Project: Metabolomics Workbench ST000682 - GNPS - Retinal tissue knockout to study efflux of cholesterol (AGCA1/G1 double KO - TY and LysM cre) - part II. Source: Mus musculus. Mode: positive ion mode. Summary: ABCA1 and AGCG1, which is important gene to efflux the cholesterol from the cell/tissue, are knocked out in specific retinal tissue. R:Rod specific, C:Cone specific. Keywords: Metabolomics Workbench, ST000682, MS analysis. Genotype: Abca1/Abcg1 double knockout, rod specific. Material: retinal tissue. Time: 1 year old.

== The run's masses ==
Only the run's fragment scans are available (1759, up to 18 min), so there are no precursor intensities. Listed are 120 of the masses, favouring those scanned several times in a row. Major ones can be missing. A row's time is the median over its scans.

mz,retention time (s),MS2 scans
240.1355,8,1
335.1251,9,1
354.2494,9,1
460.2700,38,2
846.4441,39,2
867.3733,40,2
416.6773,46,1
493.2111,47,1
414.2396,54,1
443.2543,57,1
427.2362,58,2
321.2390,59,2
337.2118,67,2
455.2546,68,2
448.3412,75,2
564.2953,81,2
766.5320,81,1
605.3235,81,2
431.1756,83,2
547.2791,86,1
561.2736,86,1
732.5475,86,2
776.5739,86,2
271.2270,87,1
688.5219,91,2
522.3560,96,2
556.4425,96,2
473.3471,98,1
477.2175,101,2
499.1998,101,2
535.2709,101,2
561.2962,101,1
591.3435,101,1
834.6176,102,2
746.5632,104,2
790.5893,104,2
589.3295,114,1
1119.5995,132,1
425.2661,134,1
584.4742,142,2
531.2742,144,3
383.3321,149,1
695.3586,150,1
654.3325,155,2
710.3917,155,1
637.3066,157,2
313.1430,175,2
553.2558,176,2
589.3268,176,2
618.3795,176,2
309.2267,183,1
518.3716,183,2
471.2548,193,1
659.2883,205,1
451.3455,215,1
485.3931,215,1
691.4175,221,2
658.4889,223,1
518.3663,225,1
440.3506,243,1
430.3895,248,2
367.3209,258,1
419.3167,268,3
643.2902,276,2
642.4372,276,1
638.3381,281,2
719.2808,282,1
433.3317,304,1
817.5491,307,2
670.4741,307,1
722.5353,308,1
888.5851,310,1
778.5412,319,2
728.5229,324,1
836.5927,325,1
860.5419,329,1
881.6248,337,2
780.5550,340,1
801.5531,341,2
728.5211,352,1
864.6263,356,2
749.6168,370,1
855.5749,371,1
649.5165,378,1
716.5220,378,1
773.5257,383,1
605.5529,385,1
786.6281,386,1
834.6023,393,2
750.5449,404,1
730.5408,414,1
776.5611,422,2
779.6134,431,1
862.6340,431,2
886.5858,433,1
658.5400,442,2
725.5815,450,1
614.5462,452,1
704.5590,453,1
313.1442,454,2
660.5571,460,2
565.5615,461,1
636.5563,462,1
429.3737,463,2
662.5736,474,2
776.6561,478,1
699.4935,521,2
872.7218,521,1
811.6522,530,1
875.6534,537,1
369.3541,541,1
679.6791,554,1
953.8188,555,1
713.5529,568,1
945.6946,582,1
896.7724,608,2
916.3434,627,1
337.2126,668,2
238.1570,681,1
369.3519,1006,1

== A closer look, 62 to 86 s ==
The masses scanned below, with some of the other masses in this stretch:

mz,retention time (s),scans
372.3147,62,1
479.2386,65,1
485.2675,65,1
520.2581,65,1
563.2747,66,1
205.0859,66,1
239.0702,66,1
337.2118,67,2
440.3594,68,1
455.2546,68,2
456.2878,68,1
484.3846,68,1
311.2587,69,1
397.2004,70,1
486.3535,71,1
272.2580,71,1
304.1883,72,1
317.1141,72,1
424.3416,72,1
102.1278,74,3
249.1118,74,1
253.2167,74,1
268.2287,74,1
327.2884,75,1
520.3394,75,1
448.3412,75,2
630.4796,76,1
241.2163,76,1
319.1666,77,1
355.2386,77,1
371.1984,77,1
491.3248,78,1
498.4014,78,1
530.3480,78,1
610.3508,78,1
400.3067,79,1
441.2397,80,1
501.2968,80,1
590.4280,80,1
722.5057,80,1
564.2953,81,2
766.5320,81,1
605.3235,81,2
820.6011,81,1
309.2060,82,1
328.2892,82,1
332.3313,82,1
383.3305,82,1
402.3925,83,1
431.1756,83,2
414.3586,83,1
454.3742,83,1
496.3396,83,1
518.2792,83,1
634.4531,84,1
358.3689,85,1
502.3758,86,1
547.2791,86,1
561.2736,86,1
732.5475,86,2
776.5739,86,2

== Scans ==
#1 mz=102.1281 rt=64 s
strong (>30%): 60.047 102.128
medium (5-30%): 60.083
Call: Best ion formula, uncertain: C6H16N+. Much of the strong signal is not assigned to this ion.

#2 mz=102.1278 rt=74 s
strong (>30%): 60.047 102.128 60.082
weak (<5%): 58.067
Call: Best ion formula, uncertain: C6H16N+. Much of the strong signal is not assigned to this ion.

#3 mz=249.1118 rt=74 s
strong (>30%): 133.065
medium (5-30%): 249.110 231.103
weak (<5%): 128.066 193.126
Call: Best ion formula, uncertain: C14H17O4+. A better scan would help confirm this. Estimated probability 0.79.
Annotated peaks:
- 133.065 C9H9O+ (C5H8O3 lost)
- 231.103 C14H15O3+ (H2O lost)
- 249.110 precursor

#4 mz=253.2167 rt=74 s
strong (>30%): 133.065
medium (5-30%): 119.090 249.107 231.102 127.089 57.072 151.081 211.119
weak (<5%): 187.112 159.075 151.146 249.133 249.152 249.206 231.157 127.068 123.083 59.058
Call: Best ion formula, uncertain: C16H29O2+.

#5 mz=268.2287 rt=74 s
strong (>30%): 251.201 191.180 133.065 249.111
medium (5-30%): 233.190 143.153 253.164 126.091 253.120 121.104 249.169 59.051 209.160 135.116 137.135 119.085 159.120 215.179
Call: Best ion formula, uncertain: C16H30NO2+. Estimated probability 0.84.
Annotated peaks:
- 119.085 C9H11+
- 133.065 C9H9O+
- 191.180 C14H23+ (C2H7NO2 lost)
- 215.179 C16H23+ (2 H2O + NH3 lost)
- 233.190 C16H25O+ (H2O + NH3 lost)
- 251.201 C16H27O2+ (NH3 lost)

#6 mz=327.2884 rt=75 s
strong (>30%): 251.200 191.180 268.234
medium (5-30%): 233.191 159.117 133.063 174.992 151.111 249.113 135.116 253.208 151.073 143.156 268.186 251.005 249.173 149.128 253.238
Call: Formula: undetermined. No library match.

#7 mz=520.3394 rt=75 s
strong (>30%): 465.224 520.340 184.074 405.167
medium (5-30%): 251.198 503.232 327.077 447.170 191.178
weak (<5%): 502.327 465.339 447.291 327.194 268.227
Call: Best ion formula, uncertain: C26H51NO7P+.

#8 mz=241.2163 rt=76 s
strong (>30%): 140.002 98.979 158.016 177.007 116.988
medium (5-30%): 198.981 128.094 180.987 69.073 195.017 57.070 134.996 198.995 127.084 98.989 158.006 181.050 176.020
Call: Best ion formula, uncertain: C15H29O2+. Another ion of the same compound would help confirm this. Much of the strong signal is not assigned to this ion.

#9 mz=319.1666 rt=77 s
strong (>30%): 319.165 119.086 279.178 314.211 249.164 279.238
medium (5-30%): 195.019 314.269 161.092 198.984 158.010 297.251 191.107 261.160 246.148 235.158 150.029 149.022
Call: By mass alone: 161.092 C6H13N2O3+, 119.086 C9H11+. Formula: undetermined. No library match.

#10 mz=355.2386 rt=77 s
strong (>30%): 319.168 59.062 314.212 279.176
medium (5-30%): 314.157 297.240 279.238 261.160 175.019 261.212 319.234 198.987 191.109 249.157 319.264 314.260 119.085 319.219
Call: Best ion formula, uncertain: C22H31N2O2+. Much of the strong signal is not assigned to this ion.

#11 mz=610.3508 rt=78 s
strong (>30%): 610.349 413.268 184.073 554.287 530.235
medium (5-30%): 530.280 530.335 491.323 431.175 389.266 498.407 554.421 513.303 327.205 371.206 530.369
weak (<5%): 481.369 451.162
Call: phosphatidylcholine; PC 24:6; C32H52NO8P; [M+H]+.
Annotated peaks:
- 513.303 C30H44NO4P+•
- 530.280 C30H43O6P+•
- 554.287 C28H45NO8P+ (C4H8 lost)
- 610.349 precursor

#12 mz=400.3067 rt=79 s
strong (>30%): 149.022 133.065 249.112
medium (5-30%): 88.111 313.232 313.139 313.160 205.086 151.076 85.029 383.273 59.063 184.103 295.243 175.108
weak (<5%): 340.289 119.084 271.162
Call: Best ion formula, uncertain: C22H42NO5+. Much of the strong signal is not assigned to this ion.

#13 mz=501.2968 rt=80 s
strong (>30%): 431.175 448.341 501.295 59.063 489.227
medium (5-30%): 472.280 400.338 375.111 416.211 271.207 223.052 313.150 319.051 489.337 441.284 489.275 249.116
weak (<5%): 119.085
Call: Composition C24H47NaO7P+; not identified further. Another ion of the same compound would help confirm this. Much of the strong signal is not assigned to this ion.

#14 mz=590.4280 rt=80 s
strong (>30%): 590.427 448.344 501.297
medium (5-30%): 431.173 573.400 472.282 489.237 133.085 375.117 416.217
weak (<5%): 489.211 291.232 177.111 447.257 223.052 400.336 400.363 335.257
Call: Best ion formula, uncertain: C31H60NO9+. A better scan would help confirm this.

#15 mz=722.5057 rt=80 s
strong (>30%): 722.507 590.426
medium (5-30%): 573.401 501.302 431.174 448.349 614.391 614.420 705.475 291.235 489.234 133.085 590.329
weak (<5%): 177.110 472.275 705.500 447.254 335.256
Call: Best ion formula, uncertain: C37H72NO12+. A better scan would help confirm this. Estimated probability 0.76.
Annotated peaks:
- 133.085 C6H13O3+
- 472.275 C20H42NO11+
- 573.401 C31H57O9+ (C6H15NO3 lost)
- 590.426 C31H60NO9+ (C6H12O3 lost)
- 722.507 precursor

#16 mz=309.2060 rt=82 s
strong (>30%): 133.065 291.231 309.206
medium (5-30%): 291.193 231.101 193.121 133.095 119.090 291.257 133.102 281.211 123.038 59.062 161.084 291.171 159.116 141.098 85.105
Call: Precursor loses CO to 281.211. By mass alone: 133.102 C10H13+. Formula: undetermined. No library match.

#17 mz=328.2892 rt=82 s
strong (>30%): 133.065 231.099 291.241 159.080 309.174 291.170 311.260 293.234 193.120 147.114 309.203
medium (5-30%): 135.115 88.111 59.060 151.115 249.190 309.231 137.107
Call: By mass alone: 59.060 C2H7N2+. Formula: undetermined. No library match.

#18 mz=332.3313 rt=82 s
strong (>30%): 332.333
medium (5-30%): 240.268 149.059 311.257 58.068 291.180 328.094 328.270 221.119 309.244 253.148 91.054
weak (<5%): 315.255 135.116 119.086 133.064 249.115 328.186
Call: Best ion formula, uncertain: C23H42N+.

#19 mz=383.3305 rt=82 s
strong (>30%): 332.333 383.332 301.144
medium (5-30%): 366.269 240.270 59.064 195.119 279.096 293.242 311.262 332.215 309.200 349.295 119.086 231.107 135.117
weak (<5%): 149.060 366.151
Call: By mass alone: 135.117 C10H15+, 119.086 C9H11+. Formula: undetermined. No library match.

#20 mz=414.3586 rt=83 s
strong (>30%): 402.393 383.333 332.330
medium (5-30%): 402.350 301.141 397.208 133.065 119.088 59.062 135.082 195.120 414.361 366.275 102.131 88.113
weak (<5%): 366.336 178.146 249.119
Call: Best ion formula, uncertain: C24H48NO4+. Much of the strong signal is not assigned to this ion.

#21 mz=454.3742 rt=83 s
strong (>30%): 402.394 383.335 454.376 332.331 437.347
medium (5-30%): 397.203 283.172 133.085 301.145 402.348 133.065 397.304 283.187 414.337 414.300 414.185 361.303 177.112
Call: Precursor loses NH3 to 437.347. Formula: undetermined. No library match.

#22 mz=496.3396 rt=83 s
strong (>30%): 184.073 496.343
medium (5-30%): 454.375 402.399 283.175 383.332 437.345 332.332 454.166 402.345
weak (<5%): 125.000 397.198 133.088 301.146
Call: Composition C24H51NO7P+; not identified further. Estimated probability 0.98. Likely class: Glycerophospholipids.
Annotated peaks:
- 125.000 C2H6O4P+
- 184.073 C5H15NO4P+
- 332.332 C23H42N+
- 496.343 precursor

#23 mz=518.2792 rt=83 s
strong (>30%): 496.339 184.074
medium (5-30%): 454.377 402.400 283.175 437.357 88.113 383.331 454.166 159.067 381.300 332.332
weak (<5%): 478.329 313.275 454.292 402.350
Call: By mass alone: 159.067 C8H7N4+, 88.113 C5H14N+. Formula: undetermined. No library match.

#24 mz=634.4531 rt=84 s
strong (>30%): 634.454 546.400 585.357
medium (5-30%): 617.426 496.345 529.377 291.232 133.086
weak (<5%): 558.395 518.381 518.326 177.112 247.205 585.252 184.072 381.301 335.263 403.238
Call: Best ion formula, uncertain: C33H64NO10+. Estimated probability 0.88.
Annotated peaks:
- 133.086 C6H13O3+
- 177.112 C8H17O4+
- 247.205 C17H27O+
- 291.232 C19H31O2+
- 381.301 C23H41O4+
- 546.400 C29H56NO8+ (C4H8O2 lost)
- 617.426 C33H61O10+ (NH3 lost)
- 634.454 precursor

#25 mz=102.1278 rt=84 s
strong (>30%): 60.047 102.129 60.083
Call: Best ion formula, uncertain: C6H16N+. Much of the strong signal is not assigned to this ion.

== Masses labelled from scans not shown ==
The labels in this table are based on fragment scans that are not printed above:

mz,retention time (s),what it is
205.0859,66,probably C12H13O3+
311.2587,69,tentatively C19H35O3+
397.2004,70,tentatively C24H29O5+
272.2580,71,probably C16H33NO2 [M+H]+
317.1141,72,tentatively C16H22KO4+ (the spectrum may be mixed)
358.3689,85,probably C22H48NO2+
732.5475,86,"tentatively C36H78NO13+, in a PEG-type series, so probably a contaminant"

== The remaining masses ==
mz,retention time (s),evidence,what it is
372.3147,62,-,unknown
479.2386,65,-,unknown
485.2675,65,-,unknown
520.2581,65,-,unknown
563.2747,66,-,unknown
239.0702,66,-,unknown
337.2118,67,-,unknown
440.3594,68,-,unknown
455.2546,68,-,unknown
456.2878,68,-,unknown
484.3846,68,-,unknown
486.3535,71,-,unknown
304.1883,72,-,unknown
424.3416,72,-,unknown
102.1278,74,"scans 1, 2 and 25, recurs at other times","tentatively C6H16N+ (the spectrum may be mixed) (perhaps background, or a peak's tail)"
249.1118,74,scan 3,tentatively C14H17O4+
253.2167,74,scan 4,tentatively C16H29O2+
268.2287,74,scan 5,tentatively C16H30NO2+
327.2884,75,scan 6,unknown
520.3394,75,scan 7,tentatively C26H51NO7P+
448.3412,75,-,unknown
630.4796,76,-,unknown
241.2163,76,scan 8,tentatively C15H29O2+ (the spectrum may be mixed)
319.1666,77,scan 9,unknown
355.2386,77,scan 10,tentatively C22H31N2O2+ (the spectrum may be mixed)
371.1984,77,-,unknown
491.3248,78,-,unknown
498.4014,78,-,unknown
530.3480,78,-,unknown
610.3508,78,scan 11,"PC 24:6, C32H52NO8P [M+H]+"
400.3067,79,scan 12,tentatively C22H42NO5+ (the spectrum may be mixed)
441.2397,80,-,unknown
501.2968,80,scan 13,probably C24H47NaO7P+ (the spectrum may be mixed)
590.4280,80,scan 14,"tentatively C31H60NO9+, in a PEG-type series, so probably a contaminant"
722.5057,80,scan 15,tentatively C37H72NO12+
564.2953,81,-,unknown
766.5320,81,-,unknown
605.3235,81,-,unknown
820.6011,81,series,"probably an ethoxylated polymer, one of a series with steps of C2H4O"
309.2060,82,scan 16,unknown
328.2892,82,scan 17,unknown
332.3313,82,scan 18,tentatively C23H42N+
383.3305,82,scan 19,unknown
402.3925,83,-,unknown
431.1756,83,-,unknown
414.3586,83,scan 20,tentatively C24H48NO4+ (the spectrum may be mixed)
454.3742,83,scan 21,unknown
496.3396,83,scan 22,C24H51NO7P+
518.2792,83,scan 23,unknown
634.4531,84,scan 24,"tentatively C33H64NO10+, in a PEG-type series, so probably a contaminant"
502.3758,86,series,"probably an ethoxylated polymer, one of a series with steps of C2H4O"
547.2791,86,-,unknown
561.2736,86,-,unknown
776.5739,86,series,"probably an ethoxylated polymer, one of a series with steps of C2H4O"